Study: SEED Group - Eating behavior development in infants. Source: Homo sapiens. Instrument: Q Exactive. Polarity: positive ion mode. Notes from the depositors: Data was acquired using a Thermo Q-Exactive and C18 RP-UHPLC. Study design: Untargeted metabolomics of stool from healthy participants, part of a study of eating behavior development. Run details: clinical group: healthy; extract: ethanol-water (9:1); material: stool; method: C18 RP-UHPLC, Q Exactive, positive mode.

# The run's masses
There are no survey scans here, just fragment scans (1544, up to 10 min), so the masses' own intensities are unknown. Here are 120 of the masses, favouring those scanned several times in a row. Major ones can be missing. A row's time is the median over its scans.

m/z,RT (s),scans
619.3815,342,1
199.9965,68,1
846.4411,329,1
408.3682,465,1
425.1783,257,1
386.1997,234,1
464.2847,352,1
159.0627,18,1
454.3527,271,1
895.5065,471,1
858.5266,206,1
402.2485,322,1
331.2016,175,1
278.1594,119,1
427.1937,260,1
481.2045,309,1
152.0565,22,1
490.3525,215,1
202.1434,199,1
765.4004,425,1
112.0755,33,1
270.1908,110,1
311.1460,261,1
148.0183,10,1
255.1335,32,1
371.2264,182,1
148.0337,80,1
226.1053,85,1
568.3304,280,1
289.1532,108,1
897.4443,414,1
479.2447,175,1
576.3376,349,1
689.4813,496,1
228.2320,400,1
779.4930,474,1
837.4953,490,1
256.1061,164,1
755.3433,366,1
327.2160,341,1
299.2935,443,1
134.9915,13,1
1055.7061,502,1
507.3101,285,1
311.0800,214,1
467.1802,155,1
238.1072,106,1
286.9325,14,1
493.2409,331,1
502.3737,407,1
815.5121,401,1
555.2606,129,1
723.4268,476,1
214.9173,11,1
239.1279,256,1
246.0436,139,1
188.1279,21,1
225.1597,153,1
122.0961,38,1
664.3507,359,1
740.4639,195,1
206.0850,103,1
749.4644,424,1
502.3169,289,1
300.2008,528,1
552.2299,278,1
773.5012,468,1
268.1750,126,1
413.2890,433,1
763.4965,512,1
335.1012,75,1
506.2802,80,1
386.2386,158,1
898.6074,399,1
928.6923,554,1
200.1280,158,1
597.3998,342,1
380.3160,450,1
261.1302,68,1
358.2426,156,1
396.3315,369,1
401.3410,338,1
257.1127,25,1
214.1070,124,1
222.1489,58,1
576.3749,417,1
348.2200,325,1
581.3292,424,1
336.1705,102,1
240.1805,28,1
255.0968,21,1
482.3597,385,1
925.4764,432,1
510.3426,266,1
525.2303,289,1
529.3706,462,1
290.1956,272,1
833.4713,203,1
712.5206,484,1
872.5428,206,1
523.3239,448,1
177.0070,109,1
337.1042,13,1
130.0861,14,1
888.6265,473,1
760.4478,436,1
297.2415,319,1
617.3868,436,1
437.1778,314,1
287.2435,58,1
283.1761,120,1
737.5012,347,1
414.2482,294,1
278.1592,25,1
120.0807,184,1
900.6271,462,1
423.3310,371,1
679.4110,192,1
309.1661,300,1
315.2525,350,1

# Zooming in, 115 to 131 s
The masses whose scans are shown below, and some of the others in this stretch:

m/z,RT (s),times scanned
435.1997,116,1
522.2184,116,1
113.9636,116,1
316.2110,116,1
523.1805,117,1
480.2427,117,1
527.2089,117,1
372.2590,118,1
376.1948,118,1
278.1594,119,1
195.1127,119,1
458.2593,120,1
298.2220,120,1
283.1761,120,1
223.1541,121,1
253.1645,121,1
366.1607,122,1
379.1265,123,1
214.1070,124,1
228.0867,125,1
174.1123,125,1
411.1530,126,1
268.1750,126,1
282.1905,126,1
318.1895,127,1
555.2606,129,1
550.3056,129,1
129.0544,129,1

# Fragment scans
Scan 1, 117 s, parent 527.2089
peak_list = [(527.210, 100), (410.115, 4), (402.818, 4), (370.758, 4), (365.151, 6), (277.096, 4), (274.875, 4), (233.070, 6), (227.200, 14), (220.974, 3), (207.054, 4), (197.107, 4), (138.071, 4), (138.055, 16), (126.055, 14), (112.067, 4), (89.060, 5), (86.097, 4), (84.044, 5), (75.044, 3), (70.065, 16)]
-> Ion formula probably C20H35N2O14+. A better scan would help confirm this. Estimated probability 0.71.
Chance of each structure for C20H34N2O14 [M+H]+:
CC(=O)NC1C(OC2C(CO)OC(C=O)C2O)OC(CO)C(OC2OC(CO)C(O)C(O)C2N)C1O 18%
CC(=O)NC1C(OC2C(CO)OC(OC3C(CO)OC(C=O)C3O)C(N)C2O)OC(CO)C(O)C1O 11%
none of these 71%
Fragment ions:
527.210: C20H35N2O14+ precursor
410.115: C14H22N2O12+•
277.096: C17H13N2O2+
233.070: C15H9N2O+
227.200: C14H27O2+
207.054: C13H7N2O+
197.107: C13H13N2+
138.055: C7H8NO2+
126.055: C6H8NO2+
89.060: C4H9O2+
86.097: C5H12N+
84.044: C4H6NO+
75.044: C3H7O2+
70.065: C4H8N+

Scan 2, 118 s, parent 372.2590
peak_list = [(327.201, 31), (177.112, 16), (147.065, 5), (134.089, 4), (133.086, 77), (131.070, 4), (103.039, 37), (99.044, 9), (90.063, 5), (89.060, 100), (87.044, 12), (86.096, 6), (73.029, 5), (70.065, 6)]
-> Ion C16H38NO8+, likely [M+NH4]+ of C16H34O8; structure open. Estimated probability 0.82.
Chance of each structure for C16H34O8 [M+NH4]+:
CCOCCOCCOCCOCCOCCOCCOCCO 13%
none of these 87%
Fragment ions:
327.201: C14H31O8+ (loss of C2H7N)
177.112: C8H17O4+
147.065: C6H11O4+
131.070: C6H11O3+
103.039: C4H7O3+
99.044: C5H7O2+
89.060: C4H9O2+
87.044: C4H7O2+
73.029: C3H5O2+

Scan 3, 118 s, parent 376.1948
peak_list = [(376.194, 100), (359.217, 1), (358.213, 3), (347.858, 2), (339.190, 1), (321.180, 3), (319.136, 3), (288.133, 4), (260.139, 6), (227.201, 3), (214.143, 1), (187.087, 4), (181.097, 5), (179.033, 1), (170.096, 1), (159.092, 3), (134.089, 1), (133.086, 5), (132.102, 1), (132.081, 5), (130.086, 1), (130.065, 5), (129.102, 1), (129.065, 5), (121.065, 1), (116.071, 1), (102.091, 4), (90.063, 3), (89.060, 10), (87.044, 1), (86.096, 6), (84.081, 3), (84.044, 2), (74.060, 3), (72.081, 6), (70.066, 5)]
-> Neutral losses: C6H10O5 to 214.143. By mass alone: 170.096 C12H12N+, 159.092 C10H11N2+, 132.102 C6H14NO2+, 132.081 C9H10N+, 130.086 C6H12NO2+, 130.065 C9H8N+, 129.065 C5H9N2O2+, 121.065 C8H9O+, 116.071 C5H10NO2+, 89.060 C4H9O2+, 87.044 C4H7O2+, 86.096 C5H12N+, 84.081 C5H10N+, 84.044 C4H6NO+, 74.060 C3H8NO+, 72.081 C4H10N+, 70.066 C4H8N+.

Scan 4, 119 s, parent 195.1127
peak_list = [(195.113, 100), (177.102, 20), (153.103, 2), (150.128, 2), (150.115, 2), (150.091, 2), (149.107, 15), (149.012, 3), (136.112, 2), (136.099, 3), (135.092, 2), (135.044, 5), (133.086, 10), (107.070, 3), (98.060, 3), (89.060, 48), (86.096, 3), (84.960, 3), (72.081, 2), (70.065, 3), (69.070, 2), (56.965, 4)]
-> Ion C10H15N2O2+, likely [M+H]+ of C10H14N2O2; structure open. Estimated probability 0.73.
Fragment ions:
195.113: C10H15N2O2+ precursor
177.102: C10H13N2O+ (loss of H2O)
153.103: C8H13N2O+ (loss of C2H2O)
150.091: C9H12NO+ (loss of CH3NO)
149.107: C9H13N2+ (loss of CH2O2)
136.112: C9H14N+ (loss of CHNO2)
135.044: C8H7O2+ (loss of C2H8N2)
98.060: C5H8NO+ (loss of C5H7NO)
86.096: C5H12N+
72.081: C4H10N+
70.065: C4H8N+
69.070: C5H9+

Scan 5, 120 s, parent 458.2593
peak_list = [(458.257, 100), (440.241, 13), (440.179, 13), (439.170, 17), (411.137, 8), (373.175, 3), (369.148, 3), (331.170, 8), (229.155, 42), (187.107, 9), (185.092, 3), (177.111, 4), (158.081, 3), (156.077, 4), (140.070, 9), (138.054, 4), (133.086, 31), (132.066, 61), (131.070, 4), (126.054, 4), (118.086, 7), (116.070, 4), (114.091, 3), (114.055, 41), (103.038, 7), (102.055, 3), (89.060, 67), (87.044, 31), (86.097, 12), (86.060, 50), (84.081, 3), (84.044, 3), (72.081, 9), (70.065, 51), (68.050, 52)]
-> Ion C19H40NO11+, likely [M+H]+ of C19H39NO11; structure open. Estimated probability 0.73. Likely class: Carboxylic acids and derivatives. A better scan would help confirm this.
Fragment ions:
458.257: C19H40NO11+ precursor
177.111: C8H17O4+
158.081: C7H12NO3+
140.070: C7H10NO2+
138.054: C7H8NO2+
132.066: C5H10NO3+
131.070: C6H11O3+
126.054: C6H8NO2+
118.086: C5H12NO2+
116.070: C5H10NO2+
114.091: C6H12NO+
114.055: C5H8NO2+
103.038: C4H7O3+
102.055: C4H8NO2+
89.060: C4H9O2+
87.044: C4H7O2+
86.097: C5H12N+
86.060: C4H8NO+
84.081: C5H10N+
84.044: C4H6NO+
72.081: C4H10N+
70.065: C4H8N+
68.050: C4H6N+

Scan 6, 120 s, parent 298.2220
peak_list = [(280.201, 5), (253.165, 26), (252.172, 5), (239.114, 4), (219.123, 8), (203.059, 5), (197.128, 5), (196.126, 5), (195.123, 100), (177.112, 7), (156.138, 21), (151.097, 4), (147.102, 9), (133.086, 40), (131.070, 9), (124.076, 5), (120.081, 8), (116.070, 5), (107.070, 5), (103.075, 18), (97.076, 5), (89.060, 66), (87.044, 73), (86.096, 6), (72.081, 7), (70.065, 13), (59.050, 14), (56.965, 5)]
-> Neutral losses: C2H7N to 253.165. By mass alone: 156.138 C9H18NO+, 97.076 C5H9N2+, 89.060 C4H9O2+, 87.044 C4H7O2+, 86.096 C5H12N+, 72.081 C4H10N+, 70.065 C4H8N+, 59.050 C3H7O+.

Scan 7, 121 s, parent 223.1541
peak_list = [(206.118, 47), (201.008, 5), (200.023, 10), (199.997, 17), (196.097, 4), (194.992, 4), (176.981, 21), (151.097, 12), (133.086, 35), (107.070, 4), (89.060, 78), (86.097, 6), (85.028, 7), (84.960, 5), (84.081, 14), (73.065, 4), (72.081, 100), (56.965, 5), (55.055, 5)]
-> By mass alone: 89.060 C4H9O2+, 86.097 C5H12N+, 84.081 C5H10N+, 72.081 C4H10N+.

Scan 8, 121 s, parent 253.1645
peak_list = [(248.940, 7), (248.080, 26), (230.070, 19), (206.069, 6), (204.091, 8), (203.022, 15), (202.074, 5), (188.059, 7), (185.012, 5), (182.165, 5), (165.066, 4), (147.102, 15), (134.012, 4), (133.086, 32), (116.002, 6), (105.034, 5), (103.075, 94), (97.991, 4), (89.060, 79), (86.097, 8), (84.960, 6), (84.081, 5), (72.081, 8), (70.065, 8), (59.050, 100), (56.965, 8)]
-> Tentatively 2,5,8,11,14-Pentaoxahexadecan-16-ol, COCCOCCOCCOCCOCCO or a related isomer (C11H24O6, [M+H]+). Estimated probability 0.51.
Chance of each structure for C11H24O6 [M+H]+:
2,5,8,11,14-Pentaoxahexadecan-16-ol, COCCOCCOCCOCCOCCO 35%
none of these 65%
Fragment ions:
147.102: C7H15O3+
105.034: C7H5O+
103.075: C5H11O2+
89.060: C4H9O2+
59.050: C3H7O+

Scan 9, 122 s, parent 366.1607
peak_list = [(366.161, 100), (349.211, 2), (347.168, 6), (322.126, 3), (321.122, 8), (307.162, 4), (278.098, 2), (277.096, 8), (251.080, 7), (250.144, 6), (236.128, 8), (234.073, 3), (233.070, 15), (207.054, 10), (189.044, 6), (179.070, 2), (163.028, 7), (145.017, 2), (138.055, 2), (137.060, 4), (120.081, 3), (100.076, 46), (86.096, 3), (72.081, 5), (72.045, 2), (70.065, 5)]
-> By mass alone: 120.081 C8H10N+, 100.076 C5H10NO+, 86.096 C5H12N+, 72.081 C4H10N+, 70.065 C4H8N+.

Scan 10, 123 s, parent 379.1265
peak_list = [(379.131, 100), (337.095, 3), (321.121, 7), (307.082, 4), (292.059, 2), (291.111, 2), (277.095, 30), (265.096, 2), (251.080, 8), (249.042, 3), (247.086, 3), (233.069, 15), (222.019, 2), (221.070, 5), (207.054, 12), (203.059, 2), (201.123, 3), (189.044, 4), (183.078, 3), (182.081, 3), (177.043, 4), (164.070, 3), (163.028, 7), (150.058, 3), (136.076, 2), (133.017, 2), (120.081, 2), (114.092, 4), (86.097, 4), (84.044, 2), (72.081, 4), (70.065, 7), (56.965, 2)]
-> Reads as metal adduct ion. Estimated probability 0.53.

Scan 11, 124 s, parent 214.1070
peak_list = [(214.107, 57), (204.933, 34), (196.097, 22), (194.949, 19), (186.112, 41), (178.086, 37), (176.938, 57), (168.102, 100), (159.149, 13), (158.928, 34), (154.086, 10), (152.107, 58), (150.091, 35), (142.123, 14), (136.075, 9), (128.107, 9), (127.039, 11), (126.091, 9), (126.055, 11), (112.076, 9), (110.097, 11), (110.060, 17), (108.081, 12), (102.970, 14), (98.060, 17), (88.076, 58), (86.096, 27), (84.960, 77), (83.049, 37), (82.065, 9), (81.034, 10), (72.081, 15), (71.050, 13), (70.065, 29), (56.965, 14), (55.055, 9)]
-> Ion C10H16NO4+, likely [M+H]+ of C10H15NO4; structure open. Estimated probability 0.79.
Fragment ions:
214.107: C10H16NO4+ precursor
196.097: C10H14NO3+ (loss of H2O)
186.112: C9H16NO3+ (loss of CO)
178.086: C10H12NO2+ (loss of 2 H2O)
168.102: C9H14NO2+ (loss of CH2O2)
154.086: C8H12NO2+ (loss of C2H4O2)
152.107: C9H14NO+ (loss of CH2O3)
150.091: C9H12NO+ (loss of CH2O2 + H2O)
142.123: C8H16NO+ (loss of C2O3)
136.075: C8H10NO+ (loss of C2H6O3)
128.107: C7H14NO+ (loss of C3H2O3)
127.039: C6H7O3+ (loss of C4H9NO)
126.091: C7H12NO+ (loss of C3H4O3)
126.055: C6H8NO2+ (loss of C4H8O2)
112.076: C6H10NO+
110.097: C7H12N+
110.060: C6H8NO+
108.081: C7H10N+
98.060: C5H8NO+
88.076: C4H10NO+
86.096: C5H12N+
83.049: C5H7O+
82.065: C5H8N+
81.034: C5H5O+
72.081: C4H10N+
71.050: C4H7O+
70.065: C4H8N+
55.055: C4H7+

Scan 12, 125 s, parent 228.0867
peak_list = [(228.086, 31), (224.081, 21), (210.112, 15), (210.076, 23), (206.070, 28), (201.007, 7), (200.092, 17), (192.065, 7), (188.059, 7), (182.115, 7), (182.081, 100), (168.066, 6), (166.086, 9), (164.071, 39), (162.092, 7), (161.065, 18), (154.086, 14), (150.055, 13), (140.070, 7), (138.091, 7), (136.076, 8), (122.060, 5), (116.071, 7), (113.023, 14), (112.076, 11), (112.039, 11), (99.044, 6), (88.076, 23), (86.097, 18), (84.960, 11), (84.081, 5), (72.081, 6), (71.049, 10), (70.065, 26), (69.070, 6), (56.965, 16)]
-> Composition C10H14NO5+; not identified further. Estimated probability 0.99.
Fragment ions:
228.086: C10H14NO5+ precursor
210.076: C10H12NO4+ (loss of H2O)
200.092: C9H14NO4+ (loss of CO)
192.065: C10H10NO3+ (loss of 2 H2O)
182.081: C9H12NO3+ (loss of CH2O2)
168.066: C8H10NO3+ (loss of C2H4O2)
166.086: C9H12NO2+ (loss of CH2O3)
164.071: C9H10NO2+ (loss of CH2O2 + H2O)
154.086: C8H12NO2+ (loss of C2H2O3)
150.055: C8H8NO2+ (loss of C2H6O3)
140.070: C7H10NO2+ (loss of C3H4O3)
138.091: C8H12NO+ (loss of C2H2O4)
136.076: C8H10NO+ (loss of C2H4O4)
122.060: C7H8NO+
116.071: C5H10NO2+
113.023: C5H5O3+
112.076: C6H10NO+
112.039: C5H6NO2+
99.044: C5H7O2+
88.076: C4H10NO+
84.081: C5H10N+
72.081: C4H10N+
71.049: C4H7O+
70.065: C4H8N+
69.070: C5H9+

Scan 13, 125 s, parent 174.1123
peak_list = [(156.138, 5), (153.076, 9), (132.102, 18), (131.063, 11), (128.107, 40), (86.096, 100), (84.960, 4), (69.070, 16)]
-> Tentatively N-acetyl-l-leucine, CC(=O)NC(CC(C)C)C(=O)O or a related isomer (C8H15NO3, [M+H]+). Estimated probability 0.61.
Fragment ions:
132.102: C6H14NO2+ (loss of C2H2O)
128.107: C7H14NO+ (loss of CH2O2)
86.096: C5H12N+ (loss of C3H4O3)
69.070: C5H9+

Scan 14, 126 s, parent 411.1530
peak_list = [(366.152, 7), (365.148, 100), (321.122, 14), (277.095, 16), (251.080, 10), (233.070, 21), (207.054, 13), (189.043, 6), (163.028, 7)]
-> Neutral losses: CH2O2 to 365.148. Formula candidates: C14H27N4O8S+, score 0.09.

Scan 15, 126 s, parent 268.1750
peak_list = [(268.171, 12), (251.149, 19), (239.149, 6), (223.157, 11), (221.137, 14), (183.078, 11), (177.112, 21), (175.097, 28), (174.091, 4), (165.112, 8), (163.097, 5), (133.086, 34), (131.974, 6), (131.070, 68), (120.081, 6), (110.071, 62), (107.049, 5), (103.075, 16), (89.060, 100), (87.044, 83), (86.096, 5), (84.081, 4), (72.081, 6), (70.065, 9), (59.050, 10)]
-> Ion C11H26NO6+, likely [M+NH4]+ of C11H22O6; structure open. Estimated probability 0.91.
Chance of each structure for C11H22O6 [M+NH4]+:
COCCOCCOCCOCCOCC=O 21%
methyl 3-[2-[2-(2-methoxyethoxy)ethoxy]ethoxy]propanoate, COCCOCCOCCOCCC(=O)OC 14%
none of these 65%
Fragment ions:
251.149: C11H23O6+ (loss of NH3)
239.149: C10H23O6+ (loss of CH3N)
177.112: C8H17O4+ (loss of C3H9NO2)
175.097: C8H15O4+
165.112: C7H17O4+
163.097: C7H15O4+
131.070: C6H11O3+
107.049: C7H7O+
103.075: C5H11O2+
89.060: C4H9O2+
87.044: C4H7O2+
59.050: C3H7O+

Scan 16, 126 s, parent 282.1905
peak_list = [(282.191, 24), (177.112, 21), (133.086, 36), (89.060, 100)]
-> Likely 18-Crown-6, C1COCCOCCOCCOCCOCCO1 (C12H24O6, [M+NH4]+). Estimated probability 0.79. Likely class: Organooxygen compounds.
Chance of each structure for C12H24O6 [M+NH4]+:
18-Crown-6, C1COCCOCCOCCOCCOCCO1 79%
none of these 21%
Fragment ions:
282.191: C12H28NO6+ precursor
177.112: C8H17O4+
89.060: C4H9O2+

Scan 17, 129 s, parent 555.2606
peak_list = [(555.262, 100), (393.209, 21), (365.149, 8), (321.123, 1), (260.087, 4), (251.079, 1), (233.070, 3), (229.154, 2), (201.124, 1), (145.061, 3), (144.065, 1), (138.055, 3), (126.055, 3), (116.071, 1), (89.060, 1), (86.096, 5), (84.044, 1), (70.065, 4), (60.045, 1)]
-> Neutral losses: C6H10O5 to 393.209. By mass alone: 145.061 C5H9N2O3+, 144.065 C6H10NO3+, 126.055 C6H8NO2+, 89.060 C4H9O2+, 86.096 C5H12N+, 84.044 C4H6NO+, 70.065 C4H8N+, 60.045 C2H6NO+.

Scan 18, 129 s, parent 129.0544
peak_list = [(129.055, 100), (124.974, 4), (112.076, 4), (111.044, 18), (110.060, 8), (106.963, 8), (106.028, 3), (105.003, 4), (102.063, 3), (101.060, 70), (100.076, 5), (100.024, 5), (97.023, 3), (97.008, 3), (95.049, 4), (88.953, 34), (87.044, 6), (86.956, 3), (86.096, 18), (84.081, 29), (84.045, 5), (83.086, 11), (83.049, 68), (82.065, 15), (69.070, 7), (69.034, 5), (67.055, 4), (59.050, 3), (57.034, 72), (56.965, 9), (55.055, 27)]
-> Neutral losses: H2O to 111.044, CO to 101.060, CH2O2 to 83.049, C2H2O3 to 55.055. By mass alone: 111.044 C6H7O2+, 101.060 C5H9O2+, 87.044 C4H7O2+, 84.045 C4H6NO+, 83.049 C5H7O+, 69.070 C5H9+, 69.034 C4H5O+, 57.034 C3H5O+, 55.055 C4H7+.

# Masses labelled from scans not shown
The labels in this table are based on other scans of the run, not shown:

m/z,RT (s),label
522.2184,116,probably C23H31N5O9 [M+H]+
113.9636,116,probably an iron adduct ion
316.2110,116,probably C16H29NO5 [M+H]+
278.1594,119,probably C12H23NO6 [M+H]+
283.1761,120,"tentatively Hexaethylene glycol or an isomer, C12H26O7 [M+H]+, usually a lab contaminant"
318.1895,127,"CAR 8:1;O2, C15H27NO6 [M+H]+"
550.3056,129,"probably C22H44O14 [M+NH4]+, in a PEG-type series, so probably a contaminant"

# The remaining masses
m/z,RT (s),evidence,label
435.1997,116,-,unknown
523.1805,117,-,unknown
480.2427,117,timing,probably [M+Na]+ of the molecule that gives 458.2593 (C19H39NO11)
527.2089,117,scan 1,tentatively C20H35N2O14+
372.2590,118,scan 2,probably C16H34O8 [M+NH4]+
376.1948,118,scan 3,unknown
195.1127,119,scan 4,probably C10H14N2O2 [M+H]+
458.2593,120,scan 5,probably C19H39NO11 [M+H]+
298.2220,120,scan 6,unknown
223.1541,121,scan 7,unknown
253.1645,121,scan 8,"tentatively 2,5,8,11,14-Pentaoxahexadecan-16-ol or an isomer, C11H24O6 [M+H]+, usually a lab contaminant"
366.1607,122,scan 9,unknown
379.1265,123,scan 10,probably a metal adduct ion
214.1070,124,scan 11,probably C10H15NO4 [M+H]+
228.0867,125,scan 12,C10H14NO5+
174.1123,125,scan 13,"tentatively N-acetyl-l-leucine or an isomer, C8H15NO3 [M+H]+"
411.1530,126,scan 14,unknown
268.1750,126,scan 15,probably C11H22O6 [M+NH4]+
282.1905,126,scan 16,"likely 18-Crown-6, C12H24O6 [M+NH4]+, usually a lab contaminant"
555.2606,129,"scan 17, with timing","probably [M+Na]+ of the molecule that gives 550.3056 (C22H44O14), in a PEG-type series, so probably a contaminant"
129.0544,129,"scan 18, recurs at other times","unknown (perhaps background, or a peak's tail)"

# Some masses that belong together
- At 120 s, 2 masses probably come from one molecule, C19H39NO11: 458.2593 [M+H]+ and 480.2427 [M+Na]+.
- At 129 s, 2 masses probably come from one molecule, C22H44O14, in a PEG-type series, so probably a contaminant: 550.3056 [M+NH4]+ and 555.2606 [M+Na]+.